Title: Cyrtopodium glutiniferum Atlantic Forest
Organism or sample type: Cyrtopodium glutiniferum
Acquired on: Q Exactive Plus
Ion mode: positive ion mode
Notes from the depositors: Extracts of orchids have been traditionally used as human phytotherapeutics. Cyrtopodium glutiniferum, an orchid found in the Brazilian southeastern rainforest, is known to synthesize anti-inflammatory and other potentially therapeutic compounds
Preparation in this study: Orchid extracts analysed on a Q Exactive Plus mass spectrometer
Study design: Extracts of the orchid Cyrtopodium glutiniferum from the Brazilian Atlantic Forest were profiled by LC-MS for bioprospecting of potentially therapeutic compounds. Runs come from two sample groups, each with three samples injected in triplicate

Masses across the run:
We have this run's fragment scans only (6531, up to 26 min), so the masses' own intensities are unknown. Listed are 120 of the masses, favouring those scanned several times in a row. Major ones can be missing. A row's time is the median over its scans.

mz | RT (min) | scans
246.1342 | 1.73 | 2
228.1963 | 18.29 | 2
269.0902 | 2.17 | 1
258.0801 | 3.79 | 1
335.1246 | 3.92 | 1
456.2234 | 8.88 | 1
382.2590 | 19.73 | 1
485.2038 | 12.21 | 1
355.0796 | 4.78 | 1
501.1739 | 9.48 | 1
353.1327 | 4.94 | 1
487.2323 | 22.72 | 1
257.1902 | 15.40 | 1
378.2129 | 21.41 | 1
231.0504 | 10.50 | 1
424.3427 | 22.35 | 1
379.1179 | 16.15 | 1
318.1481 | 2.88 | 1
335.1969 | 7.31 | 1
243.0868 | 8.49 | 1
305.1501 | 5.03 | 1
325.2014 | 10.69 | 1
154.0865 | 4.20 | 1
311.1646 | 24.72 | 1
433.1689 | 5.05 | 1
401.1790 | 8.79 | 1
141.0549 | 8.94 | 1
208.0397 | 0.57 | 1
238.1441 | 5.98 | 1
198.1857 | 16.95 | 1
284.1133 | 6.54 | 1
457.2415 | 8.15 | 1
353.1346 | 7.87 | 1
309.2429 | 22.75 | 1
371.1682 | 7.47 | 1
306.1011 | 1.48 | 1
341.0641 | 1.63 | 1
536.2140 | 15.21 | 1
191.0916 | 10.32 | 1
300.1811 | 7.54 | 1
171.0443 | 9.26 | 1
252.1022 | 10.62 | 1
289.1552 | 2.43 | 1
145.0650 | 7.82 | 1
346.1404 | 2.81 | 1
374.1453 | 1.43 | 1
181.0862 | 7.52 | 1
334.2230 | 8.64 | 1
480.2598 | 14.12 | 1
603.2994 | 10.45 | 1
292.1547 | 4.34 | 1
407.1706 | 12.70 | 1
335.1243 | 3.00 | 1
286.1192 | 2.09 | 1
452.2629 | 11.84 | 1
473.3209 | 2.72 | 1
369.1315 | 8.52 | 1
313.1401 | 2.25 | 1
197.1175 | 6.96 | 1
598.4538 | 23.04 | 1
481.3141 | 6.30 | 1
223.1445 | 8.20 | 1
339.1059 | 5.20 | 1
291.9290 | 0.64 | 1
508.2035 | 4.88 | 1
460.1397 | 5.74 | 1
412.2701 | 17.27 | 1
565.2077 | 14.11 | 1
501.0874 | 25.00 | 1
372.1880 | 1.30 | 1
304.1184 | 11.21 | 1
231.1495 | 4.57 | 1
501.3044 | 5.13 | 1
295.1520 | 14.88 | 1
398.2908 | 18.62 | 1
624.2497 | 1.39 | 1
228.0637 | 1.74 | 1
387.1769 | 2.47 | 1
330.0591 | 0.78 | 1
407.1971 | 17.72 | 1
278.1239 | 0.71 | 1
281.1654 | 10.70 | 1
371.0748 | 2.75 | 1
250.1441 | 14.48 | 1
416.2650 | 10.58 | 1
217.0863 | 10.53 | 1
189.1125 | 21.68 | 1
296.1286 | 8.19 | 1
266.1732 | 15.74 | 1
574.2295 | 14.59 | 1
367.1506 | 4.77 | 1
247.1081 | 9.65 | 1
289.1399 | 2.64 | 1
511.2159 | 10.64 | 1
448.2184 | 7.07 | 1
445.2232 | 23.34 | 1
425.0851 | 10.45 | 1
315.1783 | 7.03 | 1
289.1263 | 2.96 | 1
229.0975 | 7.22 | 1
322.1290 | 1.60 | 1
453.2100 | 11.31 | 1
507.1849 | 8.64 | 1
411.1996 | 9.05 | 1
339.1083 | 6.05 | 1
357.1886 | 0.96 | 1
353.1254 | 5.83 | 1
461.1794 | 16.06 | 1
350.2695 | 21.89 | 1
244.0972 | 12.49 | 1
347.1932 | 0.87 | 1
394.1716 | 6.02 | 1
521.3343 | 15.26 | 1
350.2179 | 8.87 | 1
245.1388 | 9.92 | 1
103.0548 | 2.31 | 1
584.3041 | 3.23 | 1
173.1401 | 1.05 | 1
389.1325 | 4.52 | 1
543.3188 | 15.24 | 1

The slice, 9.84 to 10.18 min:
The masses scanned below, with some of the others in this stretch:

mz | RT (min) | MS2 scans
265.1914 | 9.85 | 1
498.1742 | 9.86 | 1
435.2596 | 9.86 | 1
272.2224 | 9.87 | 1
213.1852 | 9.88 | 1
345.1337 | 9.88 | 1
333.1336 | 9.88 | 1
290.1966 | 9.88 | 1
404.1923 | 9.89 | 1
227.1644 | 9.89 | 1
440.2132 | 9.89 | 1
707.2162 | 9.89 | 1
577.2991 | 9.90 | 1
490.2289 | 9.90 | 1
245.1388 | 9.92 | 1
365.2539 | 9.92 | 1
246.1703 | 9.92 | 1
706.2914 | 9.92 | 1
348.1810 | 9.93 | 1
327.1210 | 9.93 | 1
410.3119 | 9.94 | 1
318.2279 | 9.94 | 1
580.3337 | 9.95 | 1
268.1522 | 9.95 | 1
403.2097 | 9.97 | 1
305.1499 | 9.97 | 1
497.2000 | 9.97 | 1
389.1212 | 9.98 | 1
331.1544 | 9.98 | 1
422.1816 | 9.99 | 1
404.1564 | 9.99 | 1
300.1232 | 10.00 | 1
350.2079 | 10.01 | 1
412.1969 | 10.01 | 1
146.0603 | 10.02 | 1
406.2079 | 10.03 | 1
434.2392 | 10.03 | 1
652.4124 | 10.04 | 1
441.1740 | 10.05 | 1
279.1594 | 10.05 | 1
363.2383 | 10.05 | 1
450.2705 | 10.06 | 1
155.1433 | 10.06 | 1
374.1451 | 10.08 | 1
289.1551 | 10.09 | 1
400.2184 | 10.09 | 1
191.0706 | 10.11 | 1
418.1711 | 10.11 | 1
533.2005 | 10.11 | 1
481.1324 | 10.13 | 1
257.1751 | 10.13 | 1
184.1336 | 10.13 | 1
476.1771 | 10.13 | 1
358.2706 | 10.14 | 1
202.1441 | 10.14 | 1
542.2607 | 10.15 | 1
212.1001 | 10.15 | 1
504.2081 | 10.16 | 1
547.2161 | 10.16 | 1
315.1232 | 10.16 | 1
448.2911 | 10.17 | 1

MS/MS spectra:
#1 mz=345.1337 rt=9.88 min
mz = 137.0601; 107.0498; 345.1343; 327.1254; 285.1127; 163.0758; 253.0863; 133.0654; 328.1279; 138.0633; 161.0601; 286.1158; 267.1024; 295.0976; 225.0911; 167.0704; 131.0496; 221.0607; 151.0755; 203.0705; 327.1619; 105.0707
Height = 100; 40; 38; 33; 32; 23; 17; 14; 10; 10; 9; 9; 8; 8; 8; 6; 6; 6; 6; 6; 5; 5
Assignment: C19H21O6+; most likely C19H20O6 as [M+H]+. No structure assigned.
Peaks: 105.0707 C8H9+; 107.0498 C7H7O+; 131.0496 C9H7O+; 133.0654 C9H9O+; 137.0601 C8H9O2+; 151.0755 C9H11O2+; 161.0601 C10H9O2+; 163.0758 C10H11O2+; 167.0704 C9H11O3+; 203.0705 C12H11O3+; 253.0863 C16H13O3+ (C3H8O3 lost); 267.1024 C17H15O3+ (C2H6O3 lost); 285.1127 C17H17O4+ (C2H4O2 lost); 295.0976 C18H15O4+; 345.1343 precursor

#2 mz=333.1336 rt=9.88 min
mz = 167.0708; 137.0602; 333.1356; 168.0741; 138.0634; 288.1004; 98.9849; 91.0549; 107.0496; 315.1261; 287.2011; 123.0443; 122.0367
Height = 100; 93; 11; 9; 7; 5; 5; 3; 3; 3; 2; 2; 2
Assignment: Level 3: related to the [M+H]+ ion of Epiafzelechin Trimethyl Ether, COc1ccc(C2Oc3cc(OC)cc(OC)c3CC2O)cc1, with +O (+15.9949 Da). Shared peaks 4, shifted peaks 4. Ion C18H21O6+, neutral C18H20O6. The formula is firmer than the structure.
Peaks: 91.0549 C7H7+; 107.0496 C7H7O+; 123.0443 C7H7O2+; 137.0602 C8H9O2+; 167.0708 C9H11O3+; 333.1356 precursor

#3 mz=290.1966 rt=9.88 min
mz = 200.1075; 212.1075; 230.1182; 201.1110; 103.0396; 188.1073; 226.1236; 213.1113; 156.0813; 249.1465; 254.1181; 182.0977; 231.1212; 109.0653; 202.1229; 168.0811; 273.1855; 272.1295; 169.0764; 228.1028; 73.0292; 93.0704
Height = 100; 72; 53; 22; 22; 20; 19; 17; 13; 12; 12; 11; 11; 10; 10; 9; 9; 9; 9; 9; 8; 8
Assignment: Ion formula probably C14H28NO5+. Another ion of the same compound would help confirm this. Much of the strong signal is not assigned to this ion.

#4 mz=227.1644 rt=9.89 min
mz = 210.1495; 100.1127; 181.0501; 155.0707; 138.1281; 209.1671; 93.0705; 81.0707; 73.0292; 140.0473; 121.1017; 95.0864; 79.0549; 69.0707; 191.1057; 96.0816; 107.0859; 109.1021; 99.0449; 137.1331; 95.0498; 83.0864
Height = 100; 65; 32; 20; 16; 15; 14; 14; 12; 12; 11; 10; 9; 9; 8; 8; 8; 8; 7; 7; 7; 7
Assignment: Composition C13H23O3+; not identified further. A better scan would help confirm this. Much of the strong signal is not assigned to this ion.

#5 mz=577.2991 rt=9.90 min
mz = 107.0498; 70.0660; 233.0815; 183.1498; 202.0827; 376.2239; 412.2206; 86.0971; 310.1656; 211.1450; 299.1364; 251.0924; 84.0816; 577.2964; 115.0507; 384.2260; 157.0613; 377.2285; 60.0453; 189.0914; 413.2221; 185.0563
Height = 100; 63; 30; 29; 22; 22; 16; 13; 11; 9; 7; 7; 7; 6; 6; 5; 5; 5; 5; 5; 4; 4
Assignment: C27H41N6O8+; most likely C27H40N6O8 as [M+H]+. No structure assigned. Class: Polypeptides.
Structure candidates for C27H40N6O8 [M+H]+, most likely first: 10% CCC(C)C(NC(=O)C1CCCN1C(=O)C(CC(N)=O)NC(=O)C(N)CO)C(=O)NC(Cc1ccccc1)C(=O)O (in silico); 90% not listed
Peaks: 60.0453 C2H6NO+; 70.0660 C4H8N+; 84.0816 C5H10N+; 86.0971 C5H12N+; 107.0498 C7H7O+; 115.0507 C4H7N2O2+; 157.0613 C6H9N2O3+; 183.1498 C10H19N2O+; 189.0914 C12H13O2+; 202.0827 C7H12N3O4+; 211.1450 C11H19N2O2+; 233.0815 C13H13O4+; 251.0924 C13H15O5+; 299.1364 C12H19N4O5+; 310.1656 C16H24NO5+; 384.2260 C17H30N5O5+; 412.2206 C18H30N5O6+; 577.2964 precursor

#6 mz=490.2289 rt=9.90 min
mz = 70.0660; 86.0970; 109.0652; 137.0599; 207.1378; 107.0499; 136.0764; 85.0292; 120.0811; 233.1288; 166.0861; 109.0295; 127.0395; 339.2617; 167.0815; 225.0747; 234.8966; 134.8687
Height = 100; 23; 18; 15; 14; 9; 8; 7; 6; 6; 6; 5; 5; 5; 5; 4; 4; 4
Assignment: Composition C22H36NO11+; not identified further.
Peaks: 85.0292 C4H5O2+; 107.0499 C7H7O+; 109.0295 C6H5O2+; 109.0652 C7H9O+; 127.0395 C6H7O3+; 137.0599 C8H9O2+

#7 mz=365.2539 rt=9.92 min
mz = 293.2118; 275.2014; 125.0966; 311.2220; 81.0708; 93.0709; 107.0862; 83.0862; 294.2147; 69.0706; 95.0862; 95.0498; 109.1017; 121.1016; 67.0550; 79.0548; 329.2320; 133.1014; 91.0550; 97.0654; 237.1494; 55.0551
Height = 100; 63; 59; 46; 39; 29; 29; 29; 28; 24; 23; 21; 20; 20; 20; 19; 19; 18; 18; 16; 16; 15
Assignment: C18H37O7+; most likely C18H36O7 as [M+H]+. No structure assigned. Class: Fatty Acyls.
Structure candidates for C18H36O7 [M+H]+, most likely first: 10% 9,10,12,13,18-pentahydroxyoctadecanoic acid, O=C(O)CCCCCCCC(O)C(O)CC(O)C(O)CCCCCO; 90% not listed
Peaks: 55.0551 C4H7+; 67.0550 C5H7+; 69.0706 C5H9+; 79.0548 C6H7+; 81.0708 C6H9+; 83.0862 C6H11+; 91.0550 C7H7+; 93.0709 C7H9+; 95.0498 C6H7O+; 95.0862 C7H11+; 97.0654 C6H9O+; 107.0862 C8H11+; 109.1017 C8H13+; 121.1016 C9H13+; 125.0966 C8H13O+; 133.1014 C10H13+; 275.2014 C18H27O2+; 293.2118 C18H29O3+

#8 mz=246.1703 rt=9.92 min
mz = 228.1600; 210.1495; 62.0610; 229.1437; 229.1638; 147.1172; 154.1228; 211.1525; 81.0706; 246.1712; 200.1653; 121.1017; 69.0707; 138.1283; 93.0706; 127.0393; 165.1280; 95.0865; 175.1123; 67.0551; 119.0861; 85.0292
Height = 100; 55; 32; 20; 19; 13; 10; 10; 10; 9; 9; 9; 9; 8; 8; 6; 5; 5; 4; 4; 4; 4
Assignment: Composition C12H24NO4+; not identified further.
Peaks: 62.0610 C2H8NO+; 67.0551 C5H7+; 69.0707 C5H9+; 81.0706 C6H9+; 93.0706 C7H9+; 95.0865 C7H11+; 119.0861 C9H11+; 121.1017 C9H13+; 127.0393 C6H7O3+; 138.1283 C9H16N+; 147.1172 C11H15+; 154.1228 C9H16NO+ (C3H8O3 lost); 165.1280 C11H17O+; 175.1123 C12H15O+; 200.1653 C11H22NO2+ (CH2O2 lost); 210.1495 C12H20NO2+ (2 H2O lost); 228.1600 C12H22NO3+ (H2O lost); 229.1437 C12H21O4+ (NH3 lost); 246.1712 precursor

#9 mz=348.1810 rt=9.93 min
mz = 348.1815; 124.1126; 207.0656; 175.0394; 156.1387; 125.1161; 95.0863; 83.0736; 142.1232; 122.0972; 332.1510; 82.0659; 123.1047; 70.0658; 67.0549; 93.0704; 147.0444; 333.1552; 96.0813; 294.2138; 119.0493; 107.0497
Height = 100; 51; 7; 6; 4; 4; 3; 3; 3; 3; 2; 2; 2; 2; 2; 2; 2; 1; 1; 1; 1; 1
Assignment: C19H26NO5+; most likely C19H25NO5 as [M+H]+. No structure assigned. Class: Cinnamic acids and derivatives.
Structure candidates for C19H25NO5 [M+H]+, most likely first: 16% COc1cc(C=CC(=O)OCC2CCN3CCCC23)cc(OC)c1O (in silico); 84% not listed
Peaks: 82.0659 C5H8N+; 95.0863 C7H11+; 122.0972 C8H12N+; 124.1126 C8H14N+; 142.1232 C8H16NO+; 156.1387 C9H18NO+; 175.0394 C10H7O3+; 207.0656 C11H11O4+; 332.1510 C18H22NO5+ (CH4 lost); 348.1815 precursor

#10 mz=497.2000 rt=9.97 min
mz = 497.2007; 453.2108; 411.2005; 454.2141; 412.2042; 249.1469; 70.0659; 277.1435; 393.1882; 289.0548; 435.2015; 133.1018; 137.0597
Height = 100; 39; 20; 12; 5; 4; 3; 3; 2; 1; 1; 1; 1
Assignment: C22H34NaO11+; most likely C22H34O11 as [M+Na]+. No structure assigned.
Peaks: 249.1469 C13H22NaO3+; 411.2005 C19H32NaO8+ (C3H2O3 lost); 453.2108 C21H34NaO9+ (CO2 lost); 497.2007 precursor

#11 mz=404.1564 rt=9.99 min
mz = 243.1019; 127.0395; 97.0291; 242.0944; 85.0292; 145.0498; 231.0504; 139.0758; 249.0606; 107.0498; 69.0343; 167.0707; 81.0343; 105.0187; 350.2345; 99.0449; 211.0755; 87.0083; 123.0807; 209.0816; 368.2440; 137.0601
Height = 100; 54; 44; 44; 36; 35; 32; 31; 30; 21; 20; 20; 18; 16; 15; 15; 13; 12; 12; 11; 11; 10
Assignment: By mass alone: 127.0395 C6H7O3+, 123.0807 C8H11O+, 107.0498 C7H7O+, 105.0187 C3H5O4+, 99.0449 C5H7O2+, 97.0291 C5H5O2+, 87.0083 C3H3O3+, 85.0292 C4H5O2+, 81.0343 C5H5O+.

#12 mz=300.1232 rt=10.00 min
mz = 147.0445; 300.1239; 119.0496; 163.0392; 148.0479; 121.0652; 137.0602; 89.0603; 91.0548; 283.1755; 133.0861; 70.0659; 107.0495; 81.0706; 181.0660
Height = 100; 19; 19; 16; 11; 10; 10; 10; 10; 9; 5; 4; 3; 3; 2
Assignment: Composition C17H18NO4+; not identified further.
Peaks: 91.0548 C7H7+; 119.0496 C8H7O+; 121.0652 C8H9O+; 137.0602 C8H9O2+; 147.0445 C9H7O2+; 163.0392 C9H7O3+; 300.1239 precursor

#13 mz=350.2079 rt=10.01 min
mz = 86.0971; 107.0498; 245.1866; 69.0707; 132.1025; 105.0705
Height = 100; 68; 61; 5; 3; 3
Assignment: Ion formula probably C18H28N3O4+.
Peaks: 69.0707 C5H9+; 86.0971 C5H12N+; 107.0498 C7H7O+; 245.1866 C12H25N2O3+

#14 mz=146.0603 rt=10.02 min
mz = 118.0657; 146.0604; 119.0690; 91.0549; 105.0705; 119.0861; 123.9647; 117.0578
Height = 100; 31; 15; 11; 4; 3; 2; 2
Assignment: Composition C9H8NO+; not identified further.
Peaks: 91.0549 C7H7+ (C2HNO lost); 118.0657 C8H8N+ (CO lost); 146.0604 precursor

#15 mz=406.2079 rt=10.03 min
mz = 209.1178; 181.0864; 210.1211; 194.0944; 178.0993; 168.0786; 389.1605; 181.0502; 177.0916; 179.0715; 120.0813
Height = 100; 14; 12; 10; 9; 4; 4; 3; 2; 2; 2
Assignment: C18H32NO9+; most likely C18H28O9 as [M+NH4]+. No structure assigned.
Peaks: 181.0864 C10H13O3+; 194.0944 C11H14O3+•; 209.1178 C12H17O3+

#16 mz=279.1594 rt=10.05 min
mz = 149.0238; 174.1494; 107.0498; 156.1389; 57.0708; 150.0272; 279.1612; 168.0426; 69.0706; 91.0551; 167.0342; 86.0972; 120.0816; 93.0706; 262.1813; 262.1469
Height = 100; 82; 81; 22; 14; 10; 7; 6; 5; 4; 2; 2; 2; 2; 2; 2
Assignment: C16H23O4+; most likely C16H22O4 as [M+H]+. No structure assigned. Class: Benzene and substituted derivatives.
Structure candidates for C16H22O4 [M+H]+, most likely first: 25% Dibutyl phthalate, CCCCOC(=O)c1ccccc1C(=O)OCCCC; 6% Octyl hydrogen phthalate, CCCCCCCCOC(=O)c1ccccc1C(=O)O; 4% Diisobutyl phthalate, CC(C)COC(=O)c1ccccc1C(=O)OCC(C)C; 65% not listed
Peaks: 57.0708 C4H9+; 69.0706 C5H9+; 91.0551 C7H7+; 107.0498 C7H7O+; 149.0238 C8H5O3+; 279.1612 precursor

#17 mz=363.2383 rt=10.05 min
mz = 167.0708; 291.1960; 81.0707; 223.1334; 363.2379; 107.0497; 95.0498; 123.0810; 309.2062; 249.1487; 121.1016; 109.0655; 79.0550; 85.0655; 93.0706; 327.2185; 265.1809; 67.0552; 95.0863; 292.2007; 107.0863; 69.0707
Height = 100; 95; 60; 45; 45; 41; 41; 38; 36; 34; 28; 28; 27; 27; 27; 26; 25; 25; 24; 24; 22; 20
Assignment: C18H35O7+; most likely C18H34O7 as [M+H]+. No structure assigned.
Peaks: 67.0552 C5H7+; 69.0707 C5H9+; 79.0550 C6H7+; 81.0707 C6H9+; 85.0655 C5H9O+; 93.0706 C7H9+; 95.0498 C6H7O+; 95.0863 C7H11+; 107.0497 C7H7O+; 107.0863 C8H11+; 109.0655 C7H9O+; 121.1016 C9H13+; 123.0810 C8H11O+; 167.0708 C9H11O3+; 265.1809 C16H25O3+; 291.1960 C18H27O3+; 327.2185 C18H31O5+ (2 H2O lost); 363.2379 precursor

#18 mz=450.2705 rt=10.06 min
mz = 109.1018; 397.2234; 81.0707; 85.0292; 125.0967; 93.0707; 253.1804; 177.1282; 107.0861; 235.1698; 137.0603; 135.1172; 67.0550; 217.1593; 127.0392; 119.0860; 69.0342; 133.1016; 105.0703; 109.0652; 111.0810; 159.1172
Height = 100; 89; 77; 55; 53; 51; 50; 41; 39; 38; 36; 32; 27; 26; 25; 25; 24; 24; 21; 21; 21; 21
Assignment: C21H40NO9+; most likely C21H36O9 as [M+NH4]+. No structure assigned.
Peaks: 67.0550 C5H7+; 69.0342 C4H5O+; 81.0707 C6H9+; 85.0292 C4H5O2+; 93.0707 C7H9+; 105.0703 C8H9+; 107.0861 C8H11+; 109.0652 C7H9O+; 109.1018 C8H13+; 111.0810 C7H11O+; 119.0860 C9H11+; 125.0967 C8H13O+; 127.0392 C6H7O3+; 133.1016 C10H13+; 135.1172 C10H15+; 137.0603 C8H9O2+; 159.1172 C12H15+; 177.1282 C12H17O+; 217.1593 C15H21O+; 235.1698 C15H23O2+; 253.1804 C15H25O3+; 397.2234 C21H33O7+ (2 H2O + NH3 lost)

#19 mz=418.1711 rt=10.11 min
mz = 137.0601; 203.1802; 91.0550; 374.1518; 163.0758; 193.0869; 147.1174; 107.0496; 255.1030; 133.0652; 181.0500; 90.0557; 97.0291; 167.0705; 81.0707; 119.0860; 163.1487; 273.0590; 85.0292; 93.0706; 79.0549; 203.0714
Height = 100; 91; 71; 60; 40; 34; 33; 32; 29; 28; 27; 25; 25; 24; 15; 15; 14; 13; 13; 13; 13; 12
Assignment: Ion formula probably C18H28NO10+. This spectrum alone may not be enough to confirm it.
Peaks: 79.0549 C6H7+; 81.0707 C6H9+; 85.0292 C4H5O2+; 90.0557 C3H8NO2+; 91.0550 C7H7+; 93.0706 C7H9+; 97.0291 C5H5O2+; 107.0496 C7H7O+; 119.0860 C9H11+; 133.0652 C9H9O+; 137.0601 C8H9O2+; 147.1174 C11H15+; 163.0758 C10H11O2+; 163.1487 C12H19+; 167.0705 C9H11O3+; 181.0500 C9H9O4+; 193.0869 C11H13O3+; 203.0714 C12H11O3+; 203.1802 C15H23+; 255.1030 C16H15O3+

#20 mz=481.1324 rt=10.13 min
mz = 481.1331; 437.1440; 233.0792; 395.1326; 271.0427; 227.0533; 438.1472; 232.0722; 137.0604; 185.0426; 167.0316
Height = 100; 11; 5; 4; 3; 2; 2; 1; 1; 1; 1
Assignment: C20H26NaO12+; most likely C20H26O12 as [M+Na]+. No structure assigned.
Peaks: 137.0604 C8H9O2+; 167.0316 C6H8NaO4+; 185.0426 C6H10NaO5+; 227.0533 C8H12NaO6+; 232.0722 C11H13NaO4+•; 233.0792 C11H14NaO4+; 395.1326 C17H24NaO9+ (C3H2O3 lost); 437.1440 C19H26NaO10+ (CO2 lost); 481.1331 precursor

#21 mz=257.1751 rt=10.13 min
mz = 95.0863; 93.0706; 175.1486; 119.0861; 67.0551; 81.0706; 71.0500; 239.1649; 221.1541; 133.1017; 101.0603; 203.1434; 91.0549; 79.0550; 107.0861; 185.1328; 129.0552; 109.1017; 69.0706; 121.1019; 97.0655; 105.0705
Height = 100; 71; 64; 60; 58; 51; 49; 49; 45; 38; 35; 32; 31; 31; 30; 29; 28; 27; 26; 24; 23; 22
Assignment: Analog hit: Brassylic acid | O=C(O)CCCCCCCCCCCC(=O)O | [M+H]+ | delta +12.0000 | +C. (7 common, 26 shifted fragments) That gives C14H24O4 ([M+H]+). The scaffold is a hypothesis.
Peaks: 67.0551 C5H7+; 69.0706 C5H9+; 71.0500 C4H7O+; 79.0550 C6H7+; 81.0706 C6H9+; 91.0549 C7H7+; 93.0706 C7H9+; 95.0863 C7H11+; 97.0655 C6H9O+; 101.0603 C5H9O2+; 105.0705 C8H9+; 107.0861 C8H11+; 109.1017 C8H13+; 119.0861 C9H11+; 121.1019 C9H13+; 133.1017 C10H13+; 175.1486 C13H19+; 185.1328 C14H17+; 203.1434 C14H19O+ (3 H2O lost); 221.1541 C14H21O2+ (2 H2O lost); 239.1649 C14H23O3+ (H2O lost)

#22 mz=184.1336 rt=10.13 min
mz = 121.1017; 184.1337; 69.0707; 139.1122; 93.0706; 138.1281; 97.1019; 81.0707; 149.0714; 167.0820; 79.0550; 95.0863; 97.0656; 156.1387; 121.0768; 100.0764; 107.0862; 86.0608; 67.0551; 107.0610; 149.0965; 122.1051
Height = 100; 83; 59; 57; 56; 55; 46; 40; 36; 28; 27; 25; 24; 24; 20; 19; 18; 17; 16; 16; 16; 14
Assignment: Composition C10H18NO2+; not identified further.
Peaks: 67.0551 C5H7+; 69.0707 C5H9+; 79.0550 C6H7+; 81.0707 C6H9+; 86.0608 C4H8NO+ (C6H10O lost); 93.0706 C7H9+ (C3H9NO2 lost); 95.0863 C7H11+ (C3H7NO2 lost); 97.0656 C6H9O+ (C4H9NO lost); 97.1019 C7H13+ (C3H5NO2 lost); 100.0764 C5H10NO+ (C5H8O lost); 107.0862 C8H11+ (C2H7NO2 lost); 121.1017 C9H13+ (CH5NO2 lost); 138.1281 C9H16N+ (CH2O2 lost); 139.1122 C9H15O+ (CH3NO lost); 149.0965 C10H13O+ (H2O + NH3 lost); 156.1387 C9H18NO+ (CO lost); 184.1337 precursor

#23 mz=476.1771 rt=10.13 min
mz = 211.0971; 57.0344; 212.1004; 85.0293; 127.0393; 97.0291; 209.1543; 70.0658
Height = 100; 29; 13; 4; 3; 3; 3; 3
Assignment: Comes out with scan 20, and together they fit one molecule, C20H26O12, as [M+Na]+ there and [M+NH4]+ here. So this ion is probably C20H30NO12+.
Structure candidates for C20H26O12 [M+NH4]+, most likely first: 16% CCC(=O)c1cc(OC)c(OC2OC(COC(=O)CC(=O)O)C(O)C(O)C2O)c(OC)c1 (in silico); 84% not listed
Peaks: 57.0344 C3H5O+; 85.0293 C4H5O2+; 211.0971 C11H15O4+

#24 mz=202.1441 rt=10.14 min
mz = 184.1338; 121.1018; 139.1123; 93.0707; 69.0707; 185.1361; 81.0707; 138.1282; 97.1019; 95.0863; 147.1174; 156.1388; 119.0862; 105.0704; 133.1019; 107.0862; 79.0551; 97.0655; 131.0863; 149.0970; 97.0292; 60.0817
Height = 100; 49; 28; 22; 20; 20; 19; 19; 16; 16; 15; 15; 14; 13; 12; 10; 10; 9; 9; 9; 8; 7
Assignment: Tentatively 10-amino-10-oxodecanoic acid, NC(=O)CCCCCCCCC(=O)O (C10H19NO3, [M+H]+). Class: Fatty Acyls.
Structure candidates for C10H19NO3 [M+H]+, most likely first: 57% 10-amino-10-oxodecanoic acid, NC(=O)CCCCCCCCC(=O)O; 8% 8-amino-3,6-dimethyl-8-oxooctanoic acid, CC(CCC(C)CC(=O)O)CC(N)=O; 35% not listed
Peaks: 60.0817 C3H10N+; 69.0707 C5H9+; 79.0551 C6H7+; 81.0707 C6H9+; 93.0707 C7H9+; 95.0863 C7H11+; 97.0292 C5H5O2+; 97.0655 C6H9O+; 97.1019 C7H13+; 105.0704 C8H9+; 107.0862 C8H11+; 119.0862 C9H11+; 121.1018 C9H13+; 131.0863 C10H11+; 138.1282 C9H16N+ (CH2O2 + H2O lost); 139.1123 C9H15O+ (CH5NO2 lost); 149.0970 C10H13O+ (2 H2O + NH3 lost); 156.1388 C9H18NO+ (CH2O2 lost); 184.1338 C10H18NO2+ (H2O lost)

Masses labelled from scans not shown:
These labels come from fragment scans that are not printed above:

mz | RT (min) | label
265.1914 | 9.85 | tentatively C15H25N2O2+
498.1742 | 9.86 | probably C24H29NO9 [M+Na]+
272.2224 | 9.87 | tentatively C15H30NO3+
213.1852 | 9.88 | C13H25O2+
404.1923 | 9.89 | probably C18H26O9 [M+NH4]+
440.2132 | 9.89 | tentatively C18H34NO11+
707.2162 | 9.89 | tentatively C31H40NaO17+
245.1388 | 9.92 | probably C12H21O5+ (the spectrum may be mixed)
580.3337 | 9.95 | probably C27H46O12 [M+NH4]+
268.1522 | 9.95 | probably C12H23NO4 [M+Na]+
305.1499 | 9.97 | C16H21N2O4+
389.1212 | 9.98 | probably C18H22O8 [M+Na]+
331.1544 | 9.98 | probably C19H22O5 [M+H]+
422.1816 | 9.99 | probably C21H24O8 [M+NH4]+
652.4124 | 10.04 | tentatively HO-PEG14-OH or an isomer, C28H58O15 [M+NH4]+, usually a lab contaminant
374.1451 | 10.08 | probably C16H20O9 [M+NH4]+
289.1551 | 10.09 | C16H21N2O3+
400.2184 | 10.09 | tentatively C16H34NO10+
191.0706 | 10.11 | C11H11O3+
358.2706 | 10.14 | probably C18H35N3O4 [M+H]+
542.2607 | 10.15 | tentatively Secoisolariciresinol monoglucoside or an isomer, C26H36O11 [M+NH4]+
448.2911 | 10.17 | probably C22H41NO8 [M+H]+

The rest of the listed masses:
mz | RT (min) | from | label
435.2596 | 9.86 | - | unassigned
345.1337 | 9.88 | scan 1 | probably C19H20O6 [M+H]+
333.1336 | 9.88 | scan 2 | probably C18H20O6 [M+H]+
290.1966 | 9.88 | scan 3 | tentatively C14H28NO5+ (the spectrum may be mixed)
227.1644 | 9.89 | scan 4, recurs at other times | probably C13H23O3+ (the spectrum may be mixed) (perhaps background, or a peak's tail)
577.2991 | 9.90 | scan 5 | probably C27H40N6O8 [M+H]+
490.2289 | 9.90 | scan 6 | C22H36NO11+
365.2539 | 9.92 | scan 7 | probably C18H36O7 [M+H]+
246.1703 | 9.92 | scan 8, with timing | probably [M+H]+ of the molecule that gives 268.1522 (C12H23NO4)
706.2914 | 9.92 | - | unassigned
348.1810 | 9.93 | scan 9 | probably C19H25NO5 [M+H]+
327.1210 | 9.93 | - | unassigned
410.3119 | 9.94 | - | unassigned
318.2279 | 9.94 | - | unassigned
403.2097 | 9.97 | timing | probably [M+K]+ of the molecule that gives 365.2539 (C18H36O7)
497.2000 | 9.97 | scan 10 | probably C22H34O11 [M+Na]+
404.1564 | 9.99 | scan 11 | unassigned
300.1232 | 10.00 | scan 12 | C17H18NO4+
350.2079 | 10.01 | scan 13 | tentatively C18H28N3O4+
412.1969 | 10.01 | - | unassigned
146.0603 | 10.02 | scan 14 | C9H8NO+
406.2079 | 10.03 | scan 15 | probably C18H28O9 [M+NH4]+
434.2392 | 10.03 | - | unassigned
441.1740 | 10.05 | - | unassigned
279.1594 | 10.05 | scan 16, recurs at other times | probably C16H22O4 [M+H]+ (perhaps background, or a peak's tail)
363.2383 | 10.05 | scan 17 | probably C18H34O7 [M+H]+
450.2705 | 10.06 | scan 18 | probably C21H36O9 [M+NH4]+
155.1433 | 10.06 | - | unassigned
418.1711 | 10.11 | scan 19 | tentatively C18H28NO10+
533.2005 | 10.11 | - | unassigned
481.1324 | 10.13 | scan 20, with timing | probably [M+Na]+ of the molecule that gives 476.1771 (C20H26O12)
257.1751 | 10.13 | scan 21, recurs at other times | probably C14H24O4 [M+H]+ (perhaps background, or a peak's tail)
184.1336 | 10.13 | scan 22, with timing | probably [M+H-H2O]+ of the molecule that gives 202.1441 (tentatively 10-amino-10-oxodecanoic acid)
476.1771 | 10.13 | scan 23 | probably C20H26O12 [M+NH4]+
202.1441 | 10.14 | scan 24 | tentatively 10-amino-10-oxodecanoic acid, C10H19NO3 [M+H]+
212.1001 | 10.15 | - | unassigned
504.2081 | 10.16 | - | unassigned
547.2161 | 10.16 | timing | probably [M+Na]+ of the molecule that gives 542.2607 (tentatively Secoisolariciresinol monoglucoside or an isomer)
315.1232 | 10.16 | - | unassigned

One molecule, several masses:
- At 9.92 min, 2 masses probably come from one molecule, C18H36O7: 365.2539 [M+H]+ and 403.2097 [M+K]+.
- At 9.95 min, 2 masses probably come from one molecule, C12H23NO4: 268.1522 [M+Na]+ and 246.1703 [M+H]+.
- At 10.13 min, 2 masses probably come from one molecule, C20H26O12: 476.1771 [M+NH4]+ and 481.1324 [M+Na]+.
- At 10.14 min, 2 masses probably come from one molecule, tentatively 10-amino-10-oxodecanoic acid (C10H19NO3): 202.1441 [M+H]+ and 184.1336 [M+H-H2O]+.
- At 10.15 min, 2 masses probably come from one molecule, tentatively Secoisolariciresinol monoglucoside or an isomer (C26H36O11): 542.2607 [M+NH4]+ and 547.2161 [M+Na]+.